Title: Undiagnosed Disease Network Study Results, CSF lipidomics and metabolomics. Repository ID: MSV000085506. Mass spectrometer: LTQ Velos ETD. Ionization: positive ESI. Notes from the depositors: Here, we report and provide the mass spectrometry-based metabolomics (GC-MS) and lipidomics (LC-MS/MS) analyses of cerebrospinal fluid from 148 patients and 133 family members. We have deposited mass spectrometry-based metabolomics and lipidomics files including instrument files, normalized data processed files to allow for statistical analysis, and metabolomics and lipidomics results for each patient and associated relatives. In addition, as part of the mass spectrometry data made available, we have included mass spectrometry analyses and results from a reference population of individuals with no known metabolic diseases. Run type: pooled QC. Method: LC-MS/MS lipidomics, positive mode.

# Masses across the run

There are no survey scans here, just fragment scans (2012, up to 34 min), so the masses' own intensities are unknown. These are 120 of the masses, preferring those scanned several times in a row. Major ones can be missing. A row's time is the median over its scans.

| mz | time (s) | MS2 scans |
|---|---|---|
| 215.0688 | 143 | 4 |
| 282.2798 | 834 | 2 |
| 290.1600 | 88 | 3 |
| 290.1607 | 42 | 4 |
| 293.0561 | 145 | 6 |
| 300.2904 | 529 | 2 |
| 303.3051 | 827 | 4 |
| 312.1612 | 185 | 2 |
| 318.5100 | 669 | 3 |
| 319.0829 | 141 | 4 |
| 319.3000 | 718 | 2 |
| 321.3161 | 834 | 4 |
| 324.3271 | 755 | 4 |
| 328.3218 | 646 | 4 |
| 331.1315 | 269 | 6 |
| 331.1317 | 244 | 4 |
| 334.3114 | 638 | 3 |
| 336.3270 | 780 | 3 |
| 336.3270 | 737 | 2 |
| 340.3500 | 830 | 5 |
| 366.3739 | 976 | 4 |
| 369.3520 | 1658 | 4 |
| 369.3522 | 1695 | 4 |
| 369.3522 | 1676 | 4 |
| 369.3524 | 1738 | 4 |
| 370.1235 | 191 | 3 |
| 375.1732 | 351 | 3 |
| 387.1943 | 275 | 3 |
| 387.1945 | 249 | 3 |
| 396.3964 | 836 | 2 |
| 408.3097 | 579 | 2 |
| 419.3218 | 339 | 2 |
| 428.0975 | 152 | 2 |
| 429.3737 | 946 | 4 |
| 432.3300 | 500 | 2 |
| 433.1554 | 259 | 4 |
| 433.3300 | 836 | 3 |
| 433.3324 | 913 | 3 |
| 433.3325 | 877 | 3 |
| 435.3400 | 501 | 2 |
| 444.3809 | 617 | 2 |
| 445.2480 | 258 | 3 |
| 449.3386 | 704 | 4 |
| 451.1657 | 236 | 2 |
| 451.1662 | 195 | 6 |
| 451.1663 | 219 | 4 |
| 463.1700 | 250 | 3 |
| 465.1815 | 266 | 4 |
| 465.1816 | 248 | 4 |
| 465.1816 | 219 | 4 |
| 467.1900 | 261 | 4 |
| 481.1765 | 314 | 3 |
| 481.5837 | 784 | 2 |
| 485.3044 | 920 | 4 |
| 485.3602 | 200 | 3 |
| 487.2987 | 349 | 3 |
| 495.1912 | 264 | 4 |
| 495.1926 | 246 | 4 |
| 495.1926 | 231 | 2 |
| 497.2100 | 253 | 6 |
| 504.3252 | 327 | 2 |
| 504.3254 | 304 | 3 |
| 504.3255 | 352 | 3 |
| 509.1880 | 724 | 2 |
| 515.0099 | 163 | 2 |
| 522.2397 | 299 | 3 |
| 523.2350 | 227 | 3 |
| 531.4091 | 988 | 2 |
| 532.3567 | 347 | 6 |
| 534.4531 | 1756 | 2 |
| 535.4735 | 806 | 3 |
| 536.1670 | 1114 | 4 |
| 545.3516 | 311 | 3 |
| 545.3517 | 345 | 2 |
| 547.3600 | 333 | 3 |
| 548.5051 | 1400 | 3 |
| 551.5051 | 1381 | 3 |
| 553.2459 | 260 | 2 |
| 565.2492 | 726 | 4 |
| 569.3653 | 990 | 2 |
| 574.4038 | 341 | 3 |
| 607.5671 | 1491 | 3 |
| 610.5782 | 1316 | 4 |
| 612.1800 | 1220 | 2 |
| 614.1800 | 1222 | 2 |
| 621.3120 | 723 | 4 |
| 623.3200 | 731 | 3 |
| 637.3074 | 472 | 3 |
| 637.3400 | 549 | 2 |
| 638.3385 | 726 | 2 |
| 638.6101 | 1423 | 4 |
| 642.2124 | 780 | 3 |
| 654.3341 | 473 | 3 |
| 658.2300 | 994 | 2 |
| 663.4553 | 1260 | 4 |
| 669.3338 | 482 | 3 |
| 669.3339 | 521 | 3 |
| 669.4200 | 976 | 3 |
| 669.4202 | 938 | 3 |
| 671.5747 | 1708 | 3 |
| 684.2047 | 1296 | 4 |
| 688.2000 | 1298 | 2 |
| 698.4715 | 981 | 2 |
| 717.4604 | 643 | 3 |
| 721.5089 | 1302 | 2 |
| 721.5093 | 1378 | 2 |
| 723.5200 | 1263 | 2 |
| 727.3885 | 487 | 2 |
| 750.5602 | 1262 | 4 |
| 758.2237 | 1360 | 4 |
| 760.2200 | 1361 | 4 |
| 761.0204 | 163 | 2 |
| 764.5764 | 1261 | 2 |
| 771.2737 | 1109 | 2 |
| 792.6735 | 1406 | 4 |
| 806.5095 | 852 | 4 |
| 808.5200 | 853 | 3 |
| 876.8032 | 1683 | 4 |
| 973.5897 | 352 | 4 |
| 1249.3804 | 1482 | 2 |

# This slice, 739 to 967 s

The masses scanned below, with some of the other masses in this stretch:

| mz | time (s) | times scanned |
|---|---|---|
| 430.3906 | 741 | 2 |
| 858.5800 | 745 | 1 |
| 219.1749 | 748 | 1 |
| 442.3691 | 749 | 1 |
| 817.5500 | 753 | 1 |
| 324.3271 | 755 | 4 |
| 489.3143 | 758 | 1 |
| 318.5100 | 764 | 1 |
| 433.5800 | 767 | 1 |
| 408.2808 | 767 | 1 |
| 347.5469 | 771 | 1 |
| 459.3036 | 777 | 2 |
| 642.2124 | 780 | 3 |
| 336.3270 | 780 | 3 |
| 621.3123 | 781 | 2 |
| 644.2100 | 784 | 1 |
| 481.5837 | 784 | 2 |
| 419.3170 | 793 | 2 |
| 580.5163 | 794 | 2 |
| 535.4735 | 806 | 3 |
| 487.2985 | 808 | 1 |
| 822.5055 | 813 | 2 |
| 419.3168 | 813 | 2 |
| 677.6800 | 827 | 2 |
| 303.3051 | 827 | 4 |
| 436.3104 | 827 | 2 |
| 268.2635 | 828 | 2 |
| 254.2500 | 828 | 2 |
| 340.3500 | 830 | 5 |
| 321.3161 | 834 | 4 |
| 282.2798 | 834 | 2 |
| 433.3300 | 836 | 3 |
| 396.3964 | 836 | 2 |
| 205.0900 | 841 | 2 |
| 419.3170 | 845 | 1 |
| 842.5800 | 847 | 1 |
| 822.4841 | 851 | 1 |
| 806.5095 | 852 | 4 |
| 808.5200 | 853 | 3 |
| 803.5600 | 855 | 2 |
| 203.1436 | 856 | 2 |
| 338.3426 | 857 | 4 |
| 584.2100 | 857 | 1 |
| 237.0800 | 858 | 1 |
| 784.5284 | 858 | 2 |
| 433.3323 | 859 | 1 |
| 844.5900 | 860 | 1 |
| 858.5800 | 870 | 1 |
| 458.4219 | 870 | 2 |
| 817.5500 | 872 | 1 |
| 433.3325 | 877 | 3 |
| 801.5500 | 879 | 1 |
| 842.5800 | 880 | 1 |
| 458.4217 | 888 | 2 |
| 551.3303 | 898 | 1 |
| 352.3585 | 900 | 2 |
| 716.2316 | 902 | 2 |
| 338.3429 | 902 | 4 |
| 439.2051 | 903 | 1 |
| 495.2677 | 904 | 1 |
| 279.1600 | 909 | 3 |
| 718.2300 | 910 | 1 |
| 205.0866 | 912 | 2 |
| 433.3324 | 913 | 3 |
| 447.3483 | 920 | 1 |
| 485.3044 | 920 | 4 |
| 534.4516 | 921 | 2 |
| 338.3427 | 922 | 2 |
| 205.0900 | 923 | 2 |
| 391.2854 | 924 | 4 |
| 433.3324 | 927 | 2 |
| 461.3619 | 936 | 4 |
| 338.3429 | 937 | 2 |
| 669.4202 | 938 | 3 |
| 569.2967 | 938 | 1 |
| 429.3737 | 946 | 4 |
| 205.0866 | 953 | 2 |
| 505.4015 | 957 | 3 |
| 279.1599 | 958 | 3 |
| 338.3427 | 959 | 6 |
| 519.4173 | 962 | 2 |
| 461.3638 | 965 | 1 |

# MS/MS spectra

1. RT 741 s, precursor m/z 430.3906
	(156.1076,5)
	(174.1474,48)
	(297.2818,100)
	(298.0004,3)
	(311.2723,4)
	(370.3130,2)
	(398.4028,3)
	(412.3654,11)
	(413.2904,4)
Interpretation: Ion formula probably C25H52NO4+. A better scan would help confirm this.

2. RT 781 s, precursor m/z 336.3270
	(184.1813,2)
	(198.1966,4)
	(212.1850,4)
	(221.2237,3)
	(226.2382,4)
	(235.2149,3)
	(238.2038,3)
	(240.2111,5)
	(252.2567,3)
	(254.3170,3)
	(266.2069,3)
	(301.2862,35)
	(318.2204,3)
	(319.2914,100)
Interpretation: Composition C22H42NO+; not identified further. A better scan would help confirm this. Some main peaks are unassigned, so the spectrum may be mixed.

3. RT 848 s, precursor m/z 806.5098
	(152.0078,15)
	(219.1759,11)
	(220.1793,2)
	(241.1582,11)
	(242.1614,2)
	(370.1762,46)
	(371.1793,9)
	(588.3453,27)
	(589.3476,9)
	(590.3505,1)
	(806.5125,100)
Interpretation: Assigned product ions: 219.1759 C15H23O+, 152.0078 C3H3N3NaO3+. Tentatively CC(C)Cc1cc(Cn2c(=O)n(Cc3cc(CC(C)C)c(O)c(C(C)(C)C)c3)c(=O)n(Cc3cc(CC(C)C)c(O)c(C(C)(C)C)c3)c2=O)cc(C(C)(C)C)c1O or a related isomer (C48H69N3O6, [M+Na]+).

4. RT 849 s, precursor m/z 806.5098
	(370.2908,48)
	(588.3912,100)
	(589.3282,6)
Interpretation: Likely formula C48H69N3O6 ([M+Na]+, ion C48H69N3NaO6+). Class: Benzene and substituted derivatives. A better scan would help confirm this.

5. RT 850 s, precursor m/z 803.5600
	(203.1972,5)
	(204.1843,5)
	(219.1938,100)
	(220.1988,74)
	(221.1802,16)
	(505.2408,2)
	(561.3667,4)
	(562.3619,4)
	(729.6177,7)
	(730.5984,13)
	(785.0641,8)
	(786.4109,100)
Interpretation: Ion formula probably C48H73N4O6+. What was isolated is the M+2 isotope of that ion.

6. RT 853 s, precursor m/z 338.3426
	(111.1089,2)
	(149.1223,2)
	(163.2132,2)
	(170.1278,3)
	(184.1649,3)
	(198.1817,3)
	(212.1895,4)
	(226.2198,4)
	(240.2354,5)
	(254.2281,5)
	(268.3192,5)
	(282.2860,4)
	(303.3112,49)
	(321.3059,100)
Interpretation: Ion formula probably C22H44NO+. A better scan would help confirm this. Some main peaks are unassigned, so the spectrum may be mixed.

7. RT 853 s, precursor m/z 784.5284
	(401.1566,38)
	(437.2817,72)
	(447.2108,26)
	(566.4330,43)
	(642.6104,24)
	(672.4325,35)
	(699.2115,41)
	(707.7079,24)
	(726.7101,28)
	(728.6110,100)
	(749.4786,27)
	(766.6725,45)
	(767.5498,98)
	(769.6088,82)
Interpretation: Ion formula probably C48H70N3O6+. Another ion of the same compound would help confirm this.

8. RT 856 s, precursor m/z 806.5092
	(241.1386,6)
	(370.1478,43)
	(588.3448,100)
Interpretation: Likely formula C48H69N3O6 ([M+Na]+, ion C48H69N3NaO6+). Class: Benzene and substituted derivatives. A better scan would help confirm this.

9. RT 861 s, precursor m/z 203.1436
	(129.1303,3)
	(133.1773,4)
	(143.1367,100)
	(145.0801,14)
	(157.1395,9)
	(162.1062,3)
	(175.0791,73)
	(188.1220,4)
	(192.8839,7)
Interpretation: Ion formula probably C14H19O+. A better scan would help confirm this.

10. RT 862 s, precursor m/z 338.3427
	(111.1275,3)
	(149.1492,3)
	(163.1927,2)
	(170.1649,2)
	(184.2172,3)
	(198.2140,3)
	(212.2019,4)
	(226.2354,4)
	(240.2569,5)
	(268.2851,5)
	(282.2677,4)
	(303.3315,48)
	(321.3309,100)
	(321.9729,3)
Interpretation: Composition C22H44NO+; not identified further. A better scan would help confirm this. Some main peaks are unassigned, so the spectrum may be mixed.

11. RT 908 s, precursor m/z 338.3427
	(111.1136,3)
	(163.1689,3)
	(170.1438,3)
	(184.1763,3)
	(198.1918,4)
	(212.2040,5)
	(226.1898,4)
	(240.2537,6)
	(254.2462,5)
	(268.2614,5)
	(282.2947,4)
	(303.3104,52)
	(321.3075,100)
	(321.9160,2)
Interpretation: Composition C22H44NO+; not identified further. A better scan would help confirm this. Some main peaks are unassigned, so the spectrum may be mixed.

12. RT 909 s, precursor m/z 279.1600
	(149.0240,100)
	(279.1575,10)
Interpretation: Tentatively Dibutyl phthalate, CCCCOC(=O)c1ccccc1C(=O)OCCCC or a related isomer (C16H22O4, [M+H]+). Class: Benzene and substituted derivatives.

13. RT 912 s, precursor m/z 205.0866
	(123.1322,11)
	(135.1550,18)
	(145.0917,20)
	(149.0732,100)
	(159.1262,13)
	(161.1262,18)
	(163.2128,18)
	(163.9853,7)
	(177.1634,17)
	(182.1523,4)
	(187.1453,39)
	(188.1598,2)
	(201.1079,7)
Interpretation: Ion formula probably C12H13O3+. A better scan would help confirm this. Some main peaks are unassigned, so the spectrum may be mixed.

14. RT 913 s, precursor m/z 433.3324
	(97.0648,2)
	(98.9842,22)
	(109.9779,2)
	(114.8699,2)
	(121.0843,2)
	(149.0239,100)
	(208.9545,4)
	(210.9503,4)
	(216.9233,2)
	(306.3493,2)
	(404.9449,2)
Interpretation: Ion formula probably C27H45O4+.
Chance of each structure for C27H44O4 [M+H]+:
  2-O-decyl 1-O-nonyl benzene-1,2-dicarboxylate, CCCCCCCCCCOC(=O)c1ccccc1C(=O)OCCCCCCCCC (0.16)
  not listed (0.84)

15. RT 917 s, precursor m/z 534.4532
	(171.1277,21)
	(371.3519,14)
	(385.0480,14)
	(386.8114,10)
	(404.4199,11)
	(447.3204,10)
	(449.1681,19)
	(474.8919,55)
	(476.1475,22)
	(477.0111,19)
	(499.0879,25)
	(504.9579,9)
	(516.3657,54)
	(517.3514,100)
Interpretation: Ion formula probably C33H60NO4+. A better scan would help confirm this. Some main peaks are unassigned, so the spectrum may be mixed.

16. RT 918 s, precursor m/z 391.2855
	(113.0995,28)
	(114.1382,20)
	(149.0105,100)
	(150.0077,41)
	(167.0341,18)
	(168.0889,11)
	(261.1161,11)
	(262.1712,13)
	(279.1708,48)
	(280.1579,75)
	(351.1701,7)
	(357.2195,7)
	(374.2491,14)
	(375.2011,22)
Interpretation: Ion formula probably C24H39O4+. A better scan would help confirm this. Some main peaks are unassigned, so the spectrum may be mixed.

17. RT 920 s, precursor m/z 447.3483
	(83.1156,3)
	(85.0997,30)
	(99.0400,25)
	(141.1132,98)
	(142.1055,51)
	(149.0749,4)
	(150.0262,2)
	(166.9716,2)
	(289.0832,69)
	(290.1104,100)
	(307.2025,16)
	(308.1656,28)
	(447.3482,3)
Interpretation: Composition C28H47O4+; not identified further. A better scan would help confirm this. Some main peaks are unassigned, so the spectrum may be mixed.

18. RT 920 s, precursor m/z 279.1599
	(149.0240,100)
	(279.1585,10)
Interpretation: Likely formula C16H22O4 ([M+H]+, ion C16H23O4+). Class: Benzene and substituted derivatives.
Chance of each structure for C16H22O4 [M+H]+:
  Dibutyl phthalate, CCCCOC(=O)c1ccccc1C(=O)OCCCC (0.30)
  Diisobutyl phthalate, CC(C)COC(=O)c1ccccc1C(=O)OCC(C)C (0.06)
  Octyl hydrogen phthalate, CCCCCCCCOC(=O)c1ccccc1C(=O)O (0.06)
  not listed (0.58)

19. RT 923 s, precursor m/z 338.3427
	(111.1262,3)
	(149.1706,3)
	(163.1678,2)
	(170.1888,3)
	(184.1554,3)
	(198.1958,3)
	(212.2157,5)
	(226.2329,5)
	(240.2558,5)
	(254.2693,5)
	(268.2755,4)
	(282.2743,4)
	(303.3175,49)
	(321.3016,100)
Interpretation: Composition C22H44NO+; not identified further. A better scan would help confirm this.

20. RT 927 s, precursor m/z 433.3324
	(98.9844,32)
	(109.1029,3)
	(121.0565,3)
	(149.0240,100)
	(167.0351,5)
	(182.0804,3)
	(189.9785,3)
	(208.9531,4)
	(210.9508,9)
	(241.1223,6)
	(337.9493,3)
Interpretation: Ion formula probably C27H45O4+.
Chance of each structure for C27H44O4 [M+H]+:
  2-O-decyl 1-O-nonyl benzene-1,2-dicarboxylate, CCCCCCCCCCOC(=O)c1ccccc1C(=O)OCCCCCCCCC (0.16)
  not listed (0.84)

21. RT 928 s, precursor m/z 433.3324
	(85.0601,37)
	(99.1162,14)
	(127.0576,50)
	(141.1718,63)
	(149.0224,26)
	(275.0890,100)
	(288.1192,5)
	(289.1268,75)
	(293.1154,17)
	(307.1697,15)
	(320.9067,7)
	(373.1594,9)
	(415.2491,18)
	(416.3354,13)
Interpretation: Ion formula probably C27H45O4+. A better scan would help confirm this. Some main peaks are unassigned, so the spectrum may be mixed.

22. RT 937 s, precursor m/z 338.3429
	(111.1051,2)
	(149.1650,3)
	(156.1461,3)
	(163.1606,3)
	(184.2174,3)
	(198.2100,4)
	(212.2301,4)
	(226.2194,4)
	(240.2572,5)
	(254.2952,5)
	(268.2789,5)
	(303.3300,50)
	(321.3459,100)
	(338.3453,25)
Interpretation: Composition C22H44NO+; not identified further. A better scan would help confirm this. Some main peaks are unassigned, so the spectrum may be mixed.

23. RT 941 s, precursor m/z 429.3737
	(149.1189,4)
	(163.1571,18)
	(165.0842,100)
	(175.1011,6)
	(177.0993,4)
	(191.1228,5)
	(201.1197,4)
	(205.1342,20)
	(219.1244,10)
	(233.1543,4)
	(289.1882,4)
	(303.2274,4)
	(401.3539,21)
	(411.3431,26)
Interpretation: Composition C29H49O2+; not identified further. A better scan would help confirm this. Some main peaks are unassigned, so the spectrum may be mixed.

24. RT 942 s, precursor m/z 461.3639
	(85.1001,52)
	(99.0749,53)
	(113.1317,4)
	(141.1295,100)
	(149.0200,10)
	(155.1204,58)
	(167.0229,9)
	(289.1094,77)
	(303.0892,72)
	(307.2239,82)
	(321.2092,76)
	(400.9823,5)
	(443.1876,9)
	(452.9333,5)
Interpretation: Composition C29H49O4+; not identified further. A better scan would help confirm this. Some main peaks are unassigned, so the spectrum may be mixed.

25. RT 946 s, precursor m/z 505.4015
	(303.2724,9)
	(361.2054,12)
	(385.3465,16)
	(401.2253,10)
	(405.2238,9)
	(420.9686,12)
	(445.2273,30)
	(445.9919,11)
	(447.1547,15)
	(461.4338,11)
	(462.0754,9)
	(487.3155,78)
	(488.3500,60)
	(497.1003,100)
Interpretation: Ion formula probably C30H53N2O4+. A better scan would help confirm this. Some main peaks are unassigned, so the spectrum may be mixed.

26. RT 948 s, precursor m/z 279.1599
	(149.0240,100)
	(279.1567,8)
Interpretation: Likely formula C16H22O4 ([M+H]+, ion C16H23O4+). Class: Benzene and substituted derivatives.
Chance of each structure for C16H22O4 [M+H]+:
  Dibutyl phthalate, CCCCOC(=O)c1ccccc1C(=O)OCCCC (0.30)
  Octyl hydrogen phthalate, CCCCCCCCOC(=O)c1ccccc1C(=O)O (0.07)
  Diisobutyl phthalate, CC(C)COC(=O)c1ccccc1C(=O)OCC(C)C (0.07)
  not listed (0.56)

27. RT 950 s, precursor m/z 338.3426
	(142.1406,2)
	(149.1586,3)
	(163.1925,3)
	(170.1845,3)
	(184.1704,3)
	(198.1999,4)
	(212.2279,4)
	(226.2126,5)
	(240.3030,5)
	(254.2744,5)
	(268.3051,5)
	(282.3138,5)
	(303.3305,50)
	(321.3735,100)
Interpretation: Composition C22H44NO+; not identified further. A better scan would help confirm this. Some main peaks are unassigned, so the spectrum may be mixed.

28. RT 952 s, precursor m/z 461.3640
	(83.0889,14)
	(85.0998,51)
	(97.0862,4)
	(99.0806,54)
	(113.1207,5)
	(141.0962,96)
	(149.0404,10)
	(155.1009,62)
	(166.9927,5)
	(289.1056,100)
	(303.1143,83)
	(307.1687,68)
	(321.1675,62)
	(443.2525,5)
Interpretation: Ion formula probably C29H49O4+. A better scan would help confirm this. Some main peaks are unassigned, so the spectrum may be mixed.

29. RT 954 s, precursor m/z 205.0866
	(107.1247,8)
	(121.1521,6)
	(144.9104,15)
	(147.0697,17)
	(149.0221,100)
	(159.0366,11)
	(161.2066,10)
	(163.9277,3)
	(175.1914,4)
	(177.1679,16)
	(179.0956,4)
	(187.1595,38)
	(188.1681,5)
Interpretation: Composition C12H13O3+; not identified further. A better scan would help confirm this.

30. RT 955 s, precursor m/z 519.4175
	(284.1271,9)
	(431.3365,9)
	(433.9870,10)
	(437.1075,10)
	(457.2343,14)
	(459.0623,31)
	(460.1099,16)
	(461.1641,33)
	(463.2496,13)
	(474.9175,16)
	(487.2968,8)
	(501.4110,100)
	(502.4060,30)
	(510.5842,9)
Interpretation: Ion formula probably C31H55N2O4+. A better scan would help confirm this.

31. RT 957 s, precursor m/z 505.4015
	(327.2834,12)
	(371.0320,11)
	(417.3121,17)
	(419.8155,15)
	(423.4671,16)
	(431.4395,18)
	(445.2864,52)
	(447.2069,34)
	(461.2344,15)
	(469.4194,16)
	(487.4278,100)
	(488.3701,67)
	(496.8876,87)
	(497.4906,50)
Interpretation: Ion formula probably C30H53N2O4+. A better scan would help confirm this.

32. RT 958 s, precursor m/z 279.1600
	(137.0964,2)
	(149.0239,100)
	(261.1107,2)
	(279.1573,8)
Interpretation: Tentatively Dibutyl phthalate, CCCCOC(=O)c1ccccc1C(=O)OCCCC or a related isomer (C16H22O4, [M+H]+). Class: Benzene and substituted derivatives.

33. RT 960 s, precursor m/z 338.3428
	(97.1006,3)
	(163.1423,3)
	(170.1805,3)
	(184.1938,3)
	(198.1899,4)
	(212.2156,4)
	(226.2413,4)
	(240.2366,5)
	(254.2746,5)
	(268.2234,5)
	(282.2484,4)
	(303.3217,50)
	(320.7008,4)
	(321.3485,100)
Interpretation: Composition C22H44NO+; not identified further. A better scan would help confirm this. Some main peaks are unassigned, so the spectrum may be mixed.

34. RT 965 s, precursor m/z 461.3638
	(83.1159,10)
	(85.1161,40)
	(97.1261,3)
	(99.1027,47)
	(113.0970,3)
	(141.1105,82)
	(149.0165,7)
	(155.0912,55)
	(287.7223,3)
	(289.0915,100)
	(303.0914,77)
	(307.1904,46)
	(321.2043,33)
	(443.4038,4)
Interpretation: Composition C29H49O4+; not identified further. A better scan would help confirm this. Some main peaks are unassigned, so the spectrum may be mixed.

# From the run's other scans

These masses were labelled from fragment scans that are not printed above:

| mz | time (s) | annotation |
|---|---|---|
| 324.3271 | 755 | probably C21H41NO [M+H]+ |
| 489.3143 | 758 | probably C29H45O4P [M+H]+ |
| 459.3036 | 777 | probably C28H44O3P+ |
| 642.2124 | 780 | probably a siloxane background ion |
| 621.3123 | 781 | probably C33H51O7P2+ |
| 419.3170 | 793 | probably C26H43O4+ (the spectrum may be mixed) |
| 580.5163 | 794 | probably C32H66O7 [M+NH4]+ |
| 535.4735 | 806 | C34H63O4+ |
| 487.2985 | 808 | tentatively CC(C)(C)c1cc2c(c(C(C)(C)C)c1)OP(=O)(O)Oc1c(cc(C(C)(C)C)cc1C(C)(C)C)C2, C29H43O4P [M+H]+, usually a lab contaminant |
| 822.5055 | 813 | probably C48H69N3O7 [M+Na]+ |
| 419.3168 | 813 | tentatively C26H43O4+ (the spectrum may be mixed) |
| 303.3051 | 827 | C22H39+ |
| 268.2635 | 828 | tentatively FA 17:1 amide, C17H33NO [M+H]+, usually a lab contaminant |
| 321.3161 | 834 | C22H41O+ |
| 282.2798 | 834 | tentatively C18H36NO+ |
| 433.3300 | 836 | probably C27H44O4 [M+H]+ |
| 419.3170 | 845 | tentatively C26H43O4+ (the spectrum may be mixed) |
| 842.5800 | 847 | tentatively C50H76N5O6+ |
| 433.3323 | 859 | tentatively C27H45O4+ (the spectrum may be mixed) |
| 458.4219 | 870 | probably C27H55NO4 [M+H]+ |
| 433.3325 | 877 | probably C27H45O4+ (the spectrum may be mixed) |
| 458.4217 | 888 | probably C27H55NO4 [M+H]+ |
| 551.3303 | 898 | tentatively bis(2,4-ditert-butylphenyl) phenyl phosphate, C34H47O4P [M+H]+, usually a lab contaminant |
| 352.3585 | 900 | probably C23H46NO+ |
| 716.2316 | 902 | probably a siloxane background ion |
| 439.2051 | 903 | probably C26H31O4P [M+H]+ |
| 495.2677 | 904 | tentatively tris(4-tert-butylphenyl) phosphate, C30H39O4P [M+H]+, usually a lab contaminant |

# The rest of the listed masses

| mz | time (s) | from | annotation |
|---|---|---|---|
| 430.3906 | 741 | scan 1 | tentatively C25H52NO4+ |
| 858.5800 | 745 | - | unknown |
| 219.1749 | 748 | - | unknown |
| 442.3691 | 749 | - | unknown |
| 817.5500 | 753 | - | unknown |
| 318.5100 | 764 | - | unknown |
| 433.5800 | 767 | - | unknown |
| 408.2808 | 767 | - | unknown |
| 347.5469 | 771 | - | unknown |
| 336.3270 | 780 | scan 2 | probably C22H42NO+ (the spectrum may be mixed) |
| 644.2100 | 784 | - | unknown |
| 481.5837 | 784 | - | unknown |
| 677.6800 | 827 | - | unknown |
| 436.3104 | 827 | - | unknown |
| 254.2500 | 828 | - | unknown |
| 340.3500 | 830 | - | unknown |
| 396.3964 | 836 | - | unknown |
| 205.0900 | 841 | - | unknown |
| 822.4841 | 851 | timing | probably [M+K]+ of the molecule that gives 806.5095 (C48H69N3O6), usually a lab contaminant |
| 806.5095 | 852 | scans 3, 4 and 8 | tentatively CC(C)Cc1cc(Cn2c(=O)n(Cc3cc(CC(C)C)c(O)c(C(C)(C)C)c3)c(=O)n(Cc3cc(CC(C)C)c(O)c(C(C)(C)C)c3)c2=O)cc(C(C)(C)C)c1O or an isomer, C48H69N3O6 [M+Na]+, usually a lab contaminant |
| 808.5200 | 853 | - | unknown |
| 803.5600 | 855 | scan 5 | perhaps an isotope peak of C48H73N4O6+ |
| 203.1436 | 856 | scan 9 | tentatively C14H19O+ |
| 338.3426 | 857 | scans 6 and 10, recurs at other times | tentatively C22H44NO+ (the spectrum may be mixed) (perhaps background, or a peak's tail) |
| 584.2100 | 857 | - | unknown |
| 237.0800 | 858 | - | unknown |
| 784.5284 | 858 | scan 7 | tentatively C48H70N3O6+ |
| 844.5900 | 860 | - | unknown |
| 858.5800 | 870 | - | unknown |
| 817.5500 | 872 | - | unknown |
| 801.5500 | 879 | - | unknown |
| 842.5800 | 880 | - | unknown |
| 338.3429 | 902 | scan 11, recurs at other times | probably C22H44NO+ (the spectrum may be mixed) (perhaps background, or a peak's tail) |
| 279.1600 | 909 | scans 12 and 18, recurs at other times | tentatively Dibutyl phthalate or an isomer, C16H22O4 [M+H]+, usually a lab contaminant (perhaps background, or a peak's tail) |
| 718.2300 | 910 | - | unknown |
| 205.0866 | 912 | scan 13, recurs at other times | tentatively C12H13O3+ (the spectrum may be mixed) (perhaps background, or a peak's tail) |
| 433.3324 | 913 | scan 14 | tentatively C27H45O4+ |
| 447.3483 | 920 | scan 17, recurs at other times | probably C28H47O4+ (the spectrum may be mixed) (perhaps background, or a peak's tail) |
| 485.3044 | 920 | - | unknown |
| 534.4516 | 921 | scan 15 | tentatively C33H60NO4+ (the spectrum may be mixed) |
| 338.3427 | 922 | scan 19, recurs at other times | probably C22H44NO+ (perhaps background, or a peak's tail) |
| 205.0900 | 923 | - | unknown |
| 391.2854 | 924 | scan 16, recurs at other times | tentatively C24H39O4+ (the spectrum may be mixed) (perhaps background, or a peak's tail) |
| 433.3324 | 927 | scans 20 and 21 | tentatively C27H45O4+ |
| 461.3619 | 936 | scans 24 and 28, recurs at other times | probably C29H49O4+ (the spectrum may be mixed) (perhaps background, or a peak's tail) |
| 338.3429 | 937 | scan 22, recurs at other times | probably C22H44NO+ (the spectrum may be mixed) (perhaps background, or a peak's tail) |
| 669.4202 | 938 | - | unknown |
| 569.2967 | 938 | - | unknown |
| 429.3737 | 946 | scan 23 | probably C29H49O2+ (the spectrum may be mixed) |
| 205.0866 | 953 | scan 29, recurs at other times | probably C12H13O3+ (perhaps background, or a peak's tail) |
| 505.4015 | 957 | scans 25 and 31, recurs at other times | tentatively C30H53N2O4+ (the spectrum may be mixed) (perhaps background, or a peak's tail) |
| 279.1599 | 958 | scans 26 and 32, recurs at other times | tentatively Dibutyl phthalate or an isomer, C16H22O4 [M+H]+, usually a lab contaminant (perhaps background, or a peak's tail) |
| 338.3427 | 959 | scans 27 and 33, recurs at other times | probably C22H44NO+ (the spectrum may be mixed) (perhaps background, or a peak's tail) |
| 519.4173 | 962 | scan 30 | tentatively C31H55N2O4+ |
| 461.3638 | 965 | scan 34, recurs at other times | probably C29H49O4+ (the spectrum may be mixed) (perhaps background, or a peak's tail) |

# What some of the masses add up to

- At 852 s, 2 masses probably come from one molecule, tentatively CC(C)Cc1cc(Cn2c(=O)n(Cc3cc(CC(C)C)c(O)c(C(C)(C)C)c3)c(=O)n(Cc3cc(CC(C)C)c(O)c(C(C)(C)C)c3)c2=O)cc(C(C)(C)C)c1O or an isomer (C48H69N3O6), usually a lab contaminant: 806.5095 [M+Na]+ and 822.4841 [M+K]+.